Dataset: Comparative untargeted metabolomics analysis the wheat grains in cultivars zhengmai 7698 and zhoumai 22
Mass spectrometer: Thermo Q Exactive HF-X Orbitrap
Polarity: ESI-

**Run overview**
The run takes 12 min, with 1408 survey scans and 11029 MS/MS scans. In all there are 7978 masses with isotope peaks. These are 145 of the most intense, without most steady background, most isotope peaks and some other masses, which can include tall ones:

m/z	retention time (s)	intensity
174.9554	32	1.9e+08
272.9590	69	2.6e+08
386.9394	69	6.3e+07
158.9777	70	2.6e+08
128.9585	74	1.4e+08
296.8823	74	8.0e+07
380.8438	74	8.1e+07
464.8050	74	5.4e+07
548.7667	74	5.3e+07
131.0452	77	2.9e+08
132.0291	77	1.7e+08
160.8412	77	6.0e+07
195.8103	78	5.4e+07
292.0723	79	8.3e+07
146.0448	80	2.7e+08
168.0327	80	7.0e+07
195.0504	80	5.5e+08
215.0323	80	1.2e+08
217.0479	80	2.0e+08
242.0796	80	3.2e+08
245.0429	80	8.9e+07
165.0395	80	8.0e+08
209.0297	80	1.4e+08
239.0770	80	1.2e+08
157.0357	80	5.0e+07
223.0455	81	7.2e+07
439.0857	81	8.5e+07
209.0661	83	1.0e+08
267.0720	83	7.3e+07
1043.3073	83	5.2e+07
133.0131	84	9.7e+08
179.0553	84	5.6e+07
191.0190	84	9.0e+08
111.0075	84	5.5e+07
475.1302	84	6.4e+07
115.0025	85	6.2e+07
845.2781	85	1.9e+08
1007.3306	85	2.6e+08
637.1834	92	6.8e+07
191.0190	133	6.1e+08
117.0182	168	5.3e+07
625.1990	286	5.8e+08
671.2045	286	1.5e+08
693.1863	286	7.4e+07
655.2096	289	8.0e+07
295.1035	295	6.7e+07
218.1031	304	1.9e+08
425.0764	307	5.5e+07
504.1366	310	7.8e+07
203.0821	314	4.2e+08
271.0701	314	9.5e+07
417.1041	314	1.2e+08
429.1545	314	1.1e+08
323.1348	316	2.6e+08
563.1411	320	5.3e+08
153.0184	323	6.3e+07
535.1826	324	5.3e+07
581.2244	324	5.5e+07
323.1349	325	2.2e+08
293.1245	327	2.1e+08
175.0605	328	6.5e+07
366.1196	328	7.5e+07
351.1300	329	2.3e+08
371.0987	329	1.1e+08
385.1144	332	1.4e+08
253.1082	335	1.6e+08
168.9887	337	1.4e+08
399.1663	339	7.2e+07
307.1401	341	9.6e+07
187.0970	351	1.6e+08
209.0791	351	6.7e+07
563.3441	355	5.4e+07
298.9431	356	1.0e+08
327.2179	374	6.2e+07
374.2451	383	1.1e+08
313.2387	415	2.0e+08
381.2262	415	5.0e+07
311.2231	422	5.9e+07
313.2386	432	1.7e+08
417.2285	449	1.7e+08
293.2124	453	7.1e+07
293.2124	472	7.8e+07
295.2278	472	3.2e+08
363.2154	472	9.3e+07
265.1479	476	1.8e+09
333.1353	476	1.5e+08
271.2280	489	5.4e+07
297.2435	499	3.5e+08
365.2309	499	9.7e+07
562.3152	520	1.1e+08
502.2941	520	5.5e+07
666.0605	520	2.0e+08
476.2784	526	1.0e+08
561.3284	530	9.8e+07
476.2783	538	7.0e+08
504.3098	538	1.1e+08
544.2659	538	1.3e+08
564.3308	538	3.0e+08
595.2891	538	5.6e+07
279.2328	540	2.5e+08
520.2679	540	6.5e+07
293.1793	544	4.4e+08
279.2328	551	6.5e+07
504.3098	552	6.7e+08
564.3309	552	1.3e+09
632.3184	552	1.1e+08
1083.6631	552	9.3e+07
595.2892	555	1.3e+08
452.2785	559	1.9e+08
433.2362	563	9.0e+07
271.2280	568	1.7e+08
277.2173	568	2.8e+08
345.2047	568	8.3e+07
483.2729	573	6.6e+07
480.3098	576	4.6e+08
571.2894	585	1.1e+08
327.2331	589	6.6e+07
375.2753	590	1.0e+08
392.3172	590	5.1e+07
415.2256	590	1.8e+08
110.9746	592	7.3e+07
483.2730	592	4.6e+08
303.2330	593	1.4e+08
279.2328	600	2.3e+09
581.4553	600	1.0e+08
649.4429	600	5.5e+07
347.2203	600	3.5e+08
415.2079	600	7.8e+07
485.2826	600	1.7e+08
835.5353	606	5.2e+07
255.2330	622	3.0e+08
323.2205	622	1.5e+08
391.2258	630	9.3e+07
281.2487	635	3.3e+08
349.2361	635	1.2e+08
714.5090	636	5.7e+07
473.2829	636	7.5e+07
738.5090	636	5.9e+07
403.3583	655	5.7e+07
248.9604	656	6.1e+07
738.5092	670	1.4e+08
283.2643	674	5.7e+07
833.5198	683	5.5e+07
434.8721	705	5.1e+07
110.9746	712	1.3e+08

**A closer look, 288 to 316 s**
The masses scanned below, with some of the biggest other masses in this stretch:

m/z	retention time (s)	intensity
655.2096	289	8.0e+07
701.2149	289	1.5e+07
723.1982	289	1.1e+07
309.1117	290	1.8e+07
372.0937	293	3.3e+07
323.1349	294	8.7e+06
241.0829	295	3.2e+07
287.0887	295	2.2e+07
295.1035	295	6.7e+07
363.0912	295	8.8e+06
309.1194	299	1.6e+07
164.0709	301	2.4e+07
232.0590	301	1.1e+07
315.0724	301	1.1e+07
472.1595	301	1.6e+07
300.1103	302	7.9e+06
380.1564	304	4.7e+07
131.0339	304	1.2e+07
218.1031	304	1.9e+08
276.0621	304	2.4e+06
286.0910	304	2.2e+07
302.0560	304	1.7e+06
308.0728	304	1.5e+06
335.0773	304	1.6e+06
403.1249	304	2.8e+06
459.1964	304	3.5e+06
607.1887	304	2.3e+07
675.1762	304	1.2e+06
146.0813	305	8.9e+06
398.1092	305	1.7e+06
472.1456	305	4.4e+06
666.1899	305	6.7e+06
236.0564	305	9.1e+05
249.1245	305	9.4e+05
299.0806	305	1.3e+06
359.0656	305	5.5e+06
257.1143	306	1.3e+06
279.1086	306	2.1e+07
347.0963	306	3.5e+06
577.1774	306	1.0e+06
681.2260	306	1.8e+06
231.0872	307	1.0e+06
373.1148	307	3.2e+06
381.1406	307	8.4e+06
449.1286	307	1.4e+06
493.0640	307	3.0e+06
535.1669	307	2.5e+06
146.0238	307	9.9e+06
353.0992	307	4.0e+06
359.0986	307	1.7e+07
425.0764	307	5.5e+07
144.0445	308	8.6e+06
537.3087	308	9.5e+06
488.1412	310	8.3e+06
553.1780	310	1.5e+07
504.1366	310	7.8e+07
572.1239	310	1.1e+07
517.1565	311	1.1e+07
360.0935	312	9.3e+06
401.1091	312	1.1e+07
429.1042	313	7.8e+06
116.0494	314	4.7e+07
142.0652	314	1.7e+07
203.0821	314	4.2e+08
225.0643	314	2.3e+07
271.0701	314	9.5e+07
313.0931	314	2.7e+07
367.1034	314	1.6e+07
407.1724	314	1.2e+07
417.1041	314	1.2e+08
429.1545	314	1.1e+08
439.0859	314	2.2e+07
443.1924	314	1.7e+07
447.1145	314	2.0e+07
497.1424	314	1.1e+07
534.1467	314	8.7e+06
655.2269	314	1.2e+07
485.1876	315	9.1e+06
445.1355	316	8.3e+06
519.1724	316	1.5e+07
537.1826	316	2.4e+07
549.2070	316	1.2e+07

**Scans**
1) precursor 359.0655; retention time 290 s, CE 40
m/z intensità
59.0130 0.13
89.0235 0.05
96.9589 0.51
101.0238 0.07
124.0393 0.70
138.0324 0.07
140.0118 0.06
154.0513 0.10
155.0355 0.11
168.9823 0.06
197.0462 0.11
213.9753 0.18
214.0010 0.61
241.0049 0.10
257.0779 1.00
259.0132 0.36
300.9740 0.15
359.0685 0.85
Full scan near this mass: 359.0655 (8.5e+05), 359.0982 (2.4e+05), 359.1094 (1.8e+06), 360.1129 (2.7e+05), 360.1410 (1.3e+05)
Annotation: Not annotated. The spectrum may be mixed.

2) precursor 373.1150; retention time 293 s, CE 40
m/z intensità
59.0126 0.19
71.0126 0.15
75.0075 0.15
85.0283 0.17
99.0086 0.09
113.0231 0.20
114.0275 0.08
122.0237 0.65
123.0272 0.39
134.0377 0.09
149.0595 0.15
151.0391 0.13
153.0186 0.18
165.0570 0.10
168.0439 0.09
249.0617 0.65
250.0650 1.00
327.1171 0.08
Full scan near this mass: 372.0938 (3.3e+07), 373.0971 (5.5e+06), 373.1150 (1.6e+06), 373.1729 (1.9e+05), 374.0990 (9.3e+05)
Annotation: Best ion formula, uncertain: C16H21O10-. A better scan would help confirm this. The spectrum may be mixed.

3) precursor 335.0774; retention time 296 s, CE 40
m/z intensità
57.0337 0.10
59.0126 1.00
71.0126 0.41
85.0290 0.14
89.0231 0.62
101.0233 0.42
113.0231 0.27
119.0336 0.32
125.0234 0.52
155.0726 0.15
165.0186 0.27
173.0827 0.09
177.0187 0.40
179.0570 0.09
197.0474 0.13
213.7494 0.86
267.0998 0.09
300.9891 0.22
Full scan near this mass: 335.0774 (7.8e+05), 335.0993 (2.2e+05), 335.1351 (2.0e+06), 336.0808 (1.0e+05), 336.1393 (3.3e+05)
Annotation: Not annotated. The spectrum may be mixed.

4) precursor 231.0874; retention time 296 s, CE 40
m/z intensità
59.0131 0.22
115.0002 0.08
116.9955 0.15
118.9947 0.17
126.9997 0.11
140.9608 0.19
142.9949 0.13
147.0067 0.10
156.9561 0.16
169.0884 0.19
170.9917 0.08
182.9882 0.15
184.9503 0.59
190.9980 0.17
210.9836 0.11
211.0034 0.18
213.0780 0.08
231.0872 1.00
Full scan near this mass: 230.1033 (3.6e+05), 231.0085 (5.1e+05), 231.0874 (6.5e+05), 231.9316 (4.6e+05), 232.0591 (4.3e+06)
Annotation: Best ion formula, uncertain: C10H15O6-. The call may need more than this one scan. The spectrum may be mixed.

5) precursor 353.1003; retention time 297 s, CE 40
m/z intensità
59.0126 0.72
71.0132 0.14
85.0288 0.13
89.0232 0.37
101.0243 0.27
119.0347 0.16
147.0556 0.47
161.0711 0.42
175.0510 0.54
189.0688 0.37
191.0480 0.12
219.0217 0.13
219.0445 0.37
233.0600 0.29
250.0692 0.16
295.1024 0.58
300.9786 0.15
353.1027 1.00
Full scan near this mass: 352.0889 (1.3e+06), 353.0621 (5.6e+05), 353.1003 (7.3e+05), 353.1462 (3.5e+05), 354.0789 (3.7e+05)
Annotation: Unknown. The spectrum may be mixed.

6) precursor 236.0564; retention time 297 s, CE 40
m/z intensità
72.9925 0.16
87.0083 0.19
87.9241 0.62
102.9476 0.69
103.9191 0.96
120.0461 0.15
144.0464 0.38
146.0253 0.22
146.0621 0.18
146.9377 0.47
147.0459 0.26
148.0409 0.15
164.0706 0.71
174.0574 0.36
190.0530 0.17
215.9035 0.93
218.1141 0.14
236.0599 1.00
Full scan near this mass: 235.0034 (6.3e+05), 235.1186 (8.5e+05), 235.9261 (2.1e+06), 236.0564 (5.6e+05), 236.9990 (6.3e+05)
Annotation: No annotation. The spectrum may be mixed.

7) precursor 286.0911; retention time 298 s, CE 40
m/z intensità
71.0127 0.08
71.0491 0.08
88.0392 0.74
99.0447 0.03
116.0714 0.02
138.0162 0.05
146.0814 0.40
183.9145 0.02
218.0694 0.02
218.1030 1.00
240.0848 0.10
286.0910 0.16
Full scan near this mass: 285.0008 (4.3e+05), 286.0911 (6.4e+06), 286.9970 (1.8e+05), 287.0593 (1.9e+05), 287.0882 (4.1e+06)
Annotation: The ion is C10H17NNaO7-. (p = 0.98). Class: Organooxygen compounds. This ion alone may not settle the call.
Fragment ions: 71.0127 C3H3O2-; 71.0491 C4H7O-; 88.0392 C3H6NO2-; 138.0162 C4H5NNaO3-; 146.0814 C6H12NO3-; 286.0910 precursor

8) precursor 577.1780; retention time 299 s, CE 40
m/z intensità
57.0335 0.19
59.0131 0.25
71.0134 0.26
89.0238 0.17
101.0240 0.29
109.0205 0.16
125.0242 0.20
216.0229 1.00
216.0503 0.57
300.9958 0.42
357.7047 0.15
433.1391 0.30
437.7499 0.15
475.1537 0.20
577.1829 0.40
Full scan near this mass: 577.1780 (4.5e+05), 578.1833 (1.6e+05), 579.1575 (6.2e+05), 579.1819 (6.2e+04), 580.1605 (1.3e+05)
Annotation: The ion is C24H33O16-. A better scan would help confirm this.

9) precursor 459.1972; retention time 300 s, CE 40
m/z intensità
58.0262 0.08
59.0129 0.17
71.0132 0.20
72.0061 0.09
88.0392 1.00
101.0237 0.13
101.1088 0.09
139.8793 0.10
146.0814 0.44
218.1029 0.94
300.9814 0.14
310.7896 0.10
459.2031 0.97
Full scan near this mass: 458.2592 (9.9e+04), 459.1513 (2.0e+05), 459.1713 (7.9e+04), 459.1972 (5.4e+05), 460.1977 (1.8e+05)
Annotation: Reads as magnesium adduct ion (MgC16H36N2O9Cl-). (p = 0.60)

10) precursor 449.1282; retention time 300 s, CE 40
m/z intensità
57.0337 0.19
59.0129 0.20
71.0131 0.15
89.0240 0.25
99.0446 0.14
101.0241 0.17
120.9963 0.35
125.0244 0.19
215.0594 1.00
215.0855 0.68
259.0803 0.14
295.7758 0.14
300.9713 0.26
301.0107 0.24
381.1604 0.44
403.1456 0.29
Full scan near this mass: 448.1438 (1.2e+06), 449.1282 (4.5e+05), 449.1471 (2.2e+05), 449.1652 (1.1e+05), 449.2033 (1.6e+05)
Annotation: Best ion formula, uncertain: C16H24F3O11-. This ion alone may not settle the call. The spectrum may be mixed.

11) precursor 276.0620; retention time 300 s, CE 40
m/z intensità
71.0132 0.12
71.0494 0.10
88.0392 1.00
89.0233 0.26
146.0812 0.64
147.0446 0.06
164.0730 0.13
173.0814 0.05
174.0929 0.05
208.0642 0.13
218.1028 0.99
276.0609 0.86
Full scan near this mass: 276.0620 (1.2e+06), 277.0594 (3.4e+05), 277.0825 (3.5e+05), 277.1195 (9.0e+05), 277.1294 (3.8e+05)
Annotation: No confident match or formula.

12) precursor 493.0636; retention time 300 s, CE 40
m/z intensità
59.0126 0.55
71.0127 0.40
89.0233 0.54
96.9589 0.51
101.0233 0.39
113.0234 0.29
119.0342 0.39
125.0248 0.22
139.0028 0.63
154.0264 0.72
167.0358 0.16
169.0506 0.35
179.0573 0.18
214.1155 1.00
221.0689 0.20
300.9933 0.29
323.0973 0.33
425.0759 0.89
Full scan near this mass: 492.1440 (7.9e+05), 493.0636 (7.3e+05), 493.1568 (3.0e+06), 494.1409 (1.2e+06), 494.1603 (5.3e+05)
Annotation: Best ion formula, uncertain: C16H22NaO14S-. This ion alone may not settle the call. (p = 0.50) The spectrum may be mixed.
Fragment ions: 59.0126 C2H3O2-; 71.0127 C3H3O2-; 89.0233 C3H5O3-; 96.9589 HO4S-; 101.0233 C4H5O3-; 113.0234 C5H5O3-; 119.0342 C4H7O4-; 154.0264 C7H6O4-•

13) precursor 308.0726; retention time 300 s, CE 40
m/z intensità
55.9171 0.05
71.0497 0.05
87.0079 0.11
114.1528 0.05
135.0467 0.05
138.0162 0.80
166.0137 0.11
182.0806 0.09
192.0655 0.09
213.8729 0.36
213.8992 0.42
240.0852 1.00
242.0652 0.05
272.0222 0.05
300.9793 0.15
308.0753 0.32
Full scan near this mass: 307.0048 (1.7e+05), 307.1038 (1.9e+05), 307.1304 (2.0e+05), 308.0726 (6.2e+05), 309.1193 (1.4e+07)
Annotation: No annotation.

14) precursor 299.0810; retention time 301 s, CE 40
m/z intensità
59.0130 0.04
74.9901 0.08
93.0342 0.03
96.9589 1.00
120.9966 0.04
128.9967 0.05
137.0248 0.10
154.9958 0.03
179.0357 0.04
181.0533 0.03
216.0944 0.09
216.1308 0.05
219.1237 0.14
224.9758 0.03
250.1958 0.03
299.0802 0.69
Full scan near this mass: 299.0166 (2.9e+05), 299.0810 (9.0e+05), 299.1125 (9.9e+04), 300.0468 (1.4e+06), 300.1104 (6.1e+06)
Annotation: Best ion formula, uncertain: C10H19O8S-. (p = 0.62).
Fragment ions: 59.0130 C2H3O2-; 74.9901 C2H3OS-; 96.9589 HO4S-; 120.9966 C3H5O3S-; 299.0802 precursor

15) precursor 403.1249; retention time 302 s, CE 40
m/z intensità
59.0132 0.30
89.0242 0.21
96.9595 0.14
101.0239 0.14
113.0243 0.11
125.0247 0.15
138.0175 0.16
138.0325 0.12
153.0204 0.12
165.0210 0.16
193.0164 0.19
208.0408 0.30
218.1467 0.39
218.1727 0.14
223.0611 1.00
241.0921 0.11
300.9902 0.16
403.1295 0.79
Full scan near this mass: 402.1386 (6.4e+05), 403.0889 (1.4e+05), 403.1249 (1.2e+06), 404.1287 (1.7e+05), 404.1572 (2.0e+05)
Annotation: No annotation.

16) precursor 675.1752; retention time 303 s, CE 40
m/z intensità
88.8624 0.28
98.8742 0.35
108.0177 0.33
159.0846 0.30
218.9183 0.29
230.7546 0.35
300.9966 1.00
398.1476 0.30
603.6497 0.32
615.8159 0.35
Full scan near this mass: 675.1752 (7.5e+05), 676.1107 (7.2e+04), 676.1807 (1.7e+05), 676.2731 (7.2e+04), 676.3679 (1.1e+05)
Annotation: Best ion formula, uncertain: C26H36NaO19-. This ion alone may not settle the call. Some main peaks are unassigned, so the spectrum may be mixed.

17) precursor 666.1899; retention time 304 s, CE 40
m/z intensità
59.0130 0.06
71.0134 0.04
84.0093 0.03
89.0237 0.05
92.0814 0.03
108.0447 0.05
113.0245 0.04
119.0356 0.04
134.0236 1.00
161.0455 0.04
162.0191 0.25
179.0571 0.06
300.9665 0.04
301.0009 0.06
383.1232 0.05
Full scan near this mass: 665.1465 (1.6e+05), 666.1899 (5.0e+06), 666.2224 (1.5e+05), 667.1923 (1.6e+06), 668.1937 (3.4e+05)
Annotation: Not annotated.

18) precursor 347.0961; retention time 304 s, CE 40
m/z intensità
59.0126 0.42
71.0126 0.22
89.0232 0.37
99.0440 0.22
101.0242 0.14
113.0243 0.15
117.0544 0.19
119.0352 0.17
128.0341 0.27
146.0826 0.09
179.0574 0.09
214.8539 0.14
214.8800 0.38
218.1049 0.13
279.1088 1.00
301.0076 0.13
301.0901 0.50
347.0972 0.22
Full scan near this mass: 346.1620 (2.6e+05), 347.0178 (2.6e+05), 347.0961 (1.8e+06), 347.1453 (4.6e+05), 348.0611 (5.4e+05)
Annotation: The ion is C12H20NaO10-. This ion alone may not settle the call.

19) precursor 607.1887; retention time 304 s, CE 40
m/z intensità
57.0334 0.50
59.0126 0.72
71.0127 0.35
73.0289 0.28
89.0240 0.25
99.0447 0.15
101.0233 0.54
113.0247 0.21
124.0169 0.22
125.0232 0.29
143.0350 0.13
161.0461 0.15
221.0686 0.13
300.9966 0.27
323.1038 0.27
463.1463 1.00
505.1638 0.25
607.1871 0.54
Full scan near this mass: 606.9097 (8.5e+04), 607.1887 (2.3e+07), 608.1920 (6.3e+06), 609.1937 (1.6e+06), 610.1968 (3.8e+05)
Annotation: C25H35O17-; most likely C25H36O17 as [M-H]-. No structure assigned. (p = 0.78).
Fragment ions: 57.0334 C3H5O-; 59.0126 C2H3O2-; 71.0127 C3H3O2-; 73.0289 C3H5O2-; 89.0240 C3H5O3-; 99.0447 C5H7O2-; 101.0233 C4H5O3-; 125.0232 C6H5O3-; 607.1871 precursor

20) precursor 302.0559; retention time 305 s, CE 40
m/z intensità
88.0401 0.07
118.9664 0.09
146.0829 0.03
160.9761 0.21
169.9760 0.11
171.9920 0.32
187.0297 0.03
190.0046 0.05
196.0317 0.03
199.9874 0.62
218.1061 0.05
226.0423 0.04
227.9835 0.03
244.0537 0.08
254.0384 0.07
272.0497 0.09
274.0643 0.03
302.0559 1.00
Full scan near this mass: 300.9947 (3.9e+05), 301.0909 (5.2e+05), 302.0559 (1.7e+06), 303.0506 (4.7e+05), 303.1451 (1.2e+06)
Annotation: Formula candidates: C8H18NO7P2- 0.18.

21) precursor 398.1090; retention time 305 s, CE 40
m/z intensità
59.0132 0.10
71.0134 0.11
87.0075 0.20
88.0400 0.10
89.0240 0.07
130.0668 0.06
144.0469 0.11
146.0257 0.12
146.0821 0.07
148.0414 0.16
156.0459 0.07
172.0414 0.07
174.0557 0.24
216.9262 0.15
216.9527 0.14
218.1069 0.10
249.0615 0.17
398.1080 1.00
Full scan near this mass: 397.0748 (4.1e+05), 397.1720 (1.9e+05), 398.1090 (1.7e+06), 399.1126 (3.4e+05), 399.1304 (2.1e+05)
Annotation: The ion is C17H20NO10-.

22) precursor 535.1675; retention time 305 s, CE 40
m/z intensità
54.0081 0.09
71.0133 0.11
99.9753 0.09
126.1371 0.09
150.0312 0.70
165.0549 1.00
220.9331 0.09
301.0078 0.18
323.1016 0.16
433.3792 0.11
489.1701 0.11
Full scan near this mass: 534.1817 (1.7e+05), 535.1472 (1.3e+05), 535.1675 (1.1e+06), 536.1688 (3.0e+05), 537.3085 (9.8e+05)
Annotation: Best ion formula, uncertain: C22H31O15-. A better scan would help confirm this. (p = 0.90).
Fragment ions: 71.0133 C3H3O2-; 150.0312 C8H6O3-•; 165.0549 C9H9O3-

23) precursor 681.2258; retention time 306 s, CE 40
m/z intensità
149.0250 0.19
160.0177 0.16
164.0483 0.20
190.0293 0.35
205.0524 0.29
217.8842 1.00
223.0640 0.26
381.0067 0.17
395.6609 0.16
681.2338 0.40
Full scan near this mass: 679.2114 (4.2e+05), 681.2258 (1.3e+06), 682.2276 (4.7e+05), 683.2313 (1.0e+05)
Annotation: Best ion formula, uncertain: C28H41O19-. This ion alone may not settle the call. Some main peaks are unassigned, so the spectrum may be mixed.

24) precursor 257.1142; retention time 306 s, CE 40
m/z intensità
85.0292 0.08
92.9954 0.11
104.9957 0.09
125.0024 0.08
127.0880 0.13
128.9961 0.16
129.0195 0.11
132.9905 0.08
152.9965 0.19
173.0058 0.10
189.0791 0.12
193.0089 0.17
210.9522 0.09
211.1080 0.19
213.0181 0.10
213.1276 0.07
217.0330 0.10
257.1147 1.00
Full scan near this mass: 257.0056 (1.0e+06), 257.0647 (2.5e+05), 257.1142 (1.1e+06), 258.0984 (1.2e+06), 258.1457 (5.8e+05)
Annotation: Mass differences fit CH2O2 to 211.1080. The spectrum may be mixed.

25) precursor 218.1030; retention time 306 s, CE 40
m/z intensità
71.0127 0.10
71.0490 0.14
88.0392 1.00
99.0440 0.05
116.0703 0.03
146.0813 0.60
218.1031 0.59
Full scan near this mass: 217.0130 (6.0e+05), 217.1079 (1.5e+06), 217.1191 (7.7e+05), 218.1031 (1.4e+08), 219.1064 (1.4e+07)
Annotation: Level 2: pantothenic acid | C9H17NO5 | [M-H]- | CC(C)(CO)C(O)C(=O)NCCC(=O)O.
Fragment ions: 71.0127 C3H3O2-; 71.0490 C4H7O- (piece *C(C)(C)CO); 88.0392 C3H6NO2-; 99.0440 C5H7O2-; 116.0703 C5H10NO2-; 146.0813 C6H12NO3- (piece *NC(=O)C(O)C(C)(C)CO); 218.1031 precursor

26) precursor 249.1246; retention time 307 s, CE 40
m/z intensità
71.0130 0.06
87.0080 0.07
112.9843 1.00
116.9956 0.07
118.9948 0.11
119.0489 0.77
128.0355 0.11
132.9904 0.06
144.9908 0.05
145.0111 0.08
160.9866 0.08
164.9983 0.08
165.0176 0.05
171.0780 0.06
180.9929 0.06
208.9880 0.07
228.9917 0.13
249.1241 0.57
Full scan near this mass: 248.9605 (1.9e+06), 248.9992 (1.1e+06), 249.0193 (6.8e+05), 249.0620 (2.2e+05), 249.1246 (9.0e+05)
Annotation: No annotation. The spectrum may be mixed.

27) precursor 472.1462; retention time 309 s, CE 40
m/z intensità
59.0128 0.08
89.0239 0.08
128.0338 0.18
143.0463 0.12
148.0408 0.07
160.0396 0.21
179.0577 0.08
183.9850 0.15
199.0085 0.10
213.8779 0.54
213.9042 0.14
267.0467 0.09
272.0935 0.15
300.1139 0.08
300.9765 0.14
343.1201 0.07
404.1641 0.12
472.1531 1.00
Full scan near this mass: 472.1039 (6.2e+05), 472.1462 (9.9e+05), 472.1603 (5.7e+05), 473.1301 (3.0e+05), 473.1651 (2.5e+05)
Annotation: No confident match or formula. The spectrum may be mixed.

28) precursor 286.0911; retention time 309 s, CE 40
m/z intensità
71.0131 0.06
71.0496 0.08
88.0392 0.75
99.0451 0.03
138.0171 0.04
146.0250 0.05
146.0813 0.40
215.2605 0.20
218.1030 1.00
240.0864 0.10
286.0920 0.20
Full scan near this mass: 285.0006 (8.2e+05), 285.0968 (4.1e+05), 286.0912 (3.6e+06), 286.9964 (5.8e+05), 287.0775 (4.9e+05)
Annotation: Appears at about the same time as scan 25, and the two masses fit one molecule, C9H17NO5, as [M-H]- there and [M-H+HCOONa]- here. The ion is then C10H17NNaO7-.

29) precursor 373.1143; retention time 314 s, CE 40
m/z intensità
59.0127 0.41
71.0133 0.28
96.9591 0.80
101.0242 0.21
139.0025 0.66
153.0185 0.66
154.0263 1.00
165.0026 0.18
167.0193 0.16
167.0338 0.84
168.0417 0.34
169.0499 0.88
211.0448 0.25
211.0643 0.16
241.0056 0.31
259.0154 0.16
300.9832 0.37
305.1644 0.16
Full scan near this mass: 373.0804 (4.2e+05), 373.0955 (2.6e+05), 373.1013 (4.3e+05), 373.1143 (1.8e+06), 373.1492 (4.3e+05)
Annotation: The ion is C16H21O10-. (p = 0.96). Class: Organooxygen compounds.
Fragment ions: 59.0127 C2H3O2-; 71.0133 C3H3O2-; 101.0242 C4H5O3-; 153.0185 C7H5O4-; 154.0263 C7H6O4-•; 165.0026 C4H5O7-; 167.0193 C4H7O7-; 167.0338 C8H7O4-; 168.0417 C8H8O4-•; 169.0499 C8H9O4-; 211.0448 C6H11O8-

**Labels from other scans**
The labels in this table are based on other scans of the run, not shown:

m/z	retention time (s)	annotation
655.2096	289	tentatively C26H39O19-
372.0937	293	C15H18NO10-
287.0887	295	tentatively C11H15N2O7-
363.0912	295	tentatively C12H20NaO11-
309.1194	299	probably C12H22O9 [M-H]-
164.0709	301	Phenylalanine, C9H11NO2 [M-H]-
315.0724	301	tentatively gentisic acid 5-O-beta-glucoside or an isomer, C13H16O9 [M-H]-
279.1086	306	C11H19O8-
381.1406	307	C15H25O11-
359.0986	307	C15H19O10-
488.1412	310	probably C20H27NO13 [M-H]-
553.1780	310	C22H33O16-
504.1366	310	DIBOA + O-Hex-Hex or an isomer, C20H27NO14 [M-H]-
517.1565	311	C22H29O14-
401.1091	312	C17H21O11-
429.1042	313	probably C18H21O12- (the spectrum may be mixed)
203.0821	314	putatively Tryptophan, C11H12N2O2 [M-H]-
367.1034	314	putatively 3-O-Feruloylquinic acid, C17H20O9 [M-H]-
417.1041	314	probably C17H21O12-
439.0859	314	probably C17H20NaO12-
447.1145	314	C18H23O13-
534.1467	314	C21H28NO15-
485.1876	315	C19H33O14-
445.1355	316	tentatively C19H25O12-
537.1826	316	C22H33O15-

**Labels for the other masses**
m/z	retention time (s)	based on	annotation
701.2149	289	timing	probably [M+HCOO]- of the molecule that gives 655.2096 (tentatively C26H40O19)
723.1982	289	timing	probably [M-H+HCOONa]- of the molecule that gives 655.2096 (tentatively C26H40O19)
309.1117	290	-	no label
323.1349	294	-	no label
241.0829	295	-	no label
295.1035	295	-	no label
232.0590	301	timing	probably [M-H+HCOONa]- of the molecule that gives 164.0709 (Phenylalanine)
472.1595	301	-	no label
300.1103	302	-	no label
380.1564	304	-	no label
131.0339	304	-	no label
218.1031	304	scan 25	putatively pantothenic acid, C9H17NO5 [M-H]-
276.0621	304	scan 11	no label
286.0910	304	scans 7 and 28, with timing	probably [M-H+HCOONa]- of the molecule that gives 218.1031 (putatively pantothenic acid)
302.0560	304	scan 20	no label
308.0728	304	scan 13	no label
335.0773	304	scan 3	no label
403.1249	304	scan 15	no label
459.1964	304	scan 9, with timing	probably [2M+Na-2H]- of the molecule that gives 218.1031 (putatively pantothenic acid)
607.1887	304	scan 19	probably C25H36O17 [M-H]-
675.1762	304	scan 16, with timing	probably [M-H+HCOONa]- of the molecule that gives 607.1887 (C25H36O17)
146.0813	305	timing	probably an in-source fragment of the molecule that gives 218.1031 (putatively pantothenic acid)
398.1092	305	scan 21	probably C17H20NO10-
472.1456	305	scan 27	no label
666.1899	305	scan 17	no label
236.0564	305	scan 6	no label
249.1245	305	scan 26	no label
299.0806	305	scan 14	tentatively C10H19O8S-
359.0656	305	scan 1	no label
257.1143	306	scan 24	no label
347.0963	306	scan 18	probably C12H20NaO10-
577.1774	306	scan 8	probably C24H33O16-
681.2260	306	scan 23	tentatively C28H41O19- (the spectrum may be mixed)
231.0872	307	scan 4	tentatively C10H15O6- (the spectrum may be mixed)
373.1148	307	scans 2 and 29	tentatively C16H21O10- (the spectrum may be mixed)
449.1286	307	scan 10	tentatively C16H24F3O11- (the spectrum may be mixed)
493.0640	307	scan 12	tentatively C16H22NaO14S- (the spectrum may be mixed)
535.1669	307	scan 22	tentatively C22H31O15-
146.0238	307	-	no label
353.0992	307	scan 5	no label
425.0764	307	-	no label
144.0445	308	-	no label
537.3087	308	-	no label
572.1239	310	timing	probably [M-H+HCOONa]- of the molecule that gives 504.1366 (DIBOA + O-Hex-Hex or an isomer)
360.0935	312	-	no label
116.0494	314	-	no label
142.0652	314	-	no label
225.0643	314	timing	probably [M+Na-2H]- of the molecule that gives 203.0821 (putatively Tryptophan)
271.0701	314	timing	probably [M-H+HCOONa]- of the molecule that gives 203.0821 (putatively Tryptophan)
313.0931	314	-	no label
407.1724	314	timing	probably [2M-H]- of the molecule that gives 203.0821 (putatively Tryptophan)
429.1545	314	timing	probably [2M+Na-2H]- of the molecule that gives 203.0821 (putatively Tryptophan)
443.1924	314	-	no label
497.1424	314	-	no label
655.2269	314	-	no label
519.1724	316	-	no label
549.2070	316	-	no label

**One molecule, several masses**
- At 289 s, 3 masses probably come from one molecule, C26H40O19: 655.2096 [M-H]-, 701.2149 [M+HCOO]- and 723.1982 [M-H+HCOONa]-.
- At 301 s, 2 masses probably come from one molecule, Phenylalanine (C9H11NO2): 164.0709 [M-H]- and 232.0590 [M-H+HCOONa]-.
- At 304 s, 4 masses probably come from one molecule, putatively pantothenic acid (C9H17NO5): 218.1031 [M-H]-, 286.0910 [M-H+HCOONa]-, 459.1964 [2M+Na-2H]- and 146.0813 fragment.
- At 304 s, 2 masses probably come from one molecule, C25H36O17: 607.1887 [M-H]- and 675.1762 [M-H+HCOONa]-.
- At 310 s, 2 masses probably come from one molecule, DIBOA + O-Hex-Hex or an isomer (C20H27NO14): 504.1366 [M-H]- and 572.1239 [M-H+HCOONa]-.
- At 314 s, 5 masses probably come from one molecule, putatively Tryptophan (C11H12N2O2): 203.0821 [M-H]-, 225.0643 [M+Na-2H]-, 271.0701 [M-H+HCOONa]-, 407.1724 [2M-H]- and 429.1545 [2M+Na-2H]-.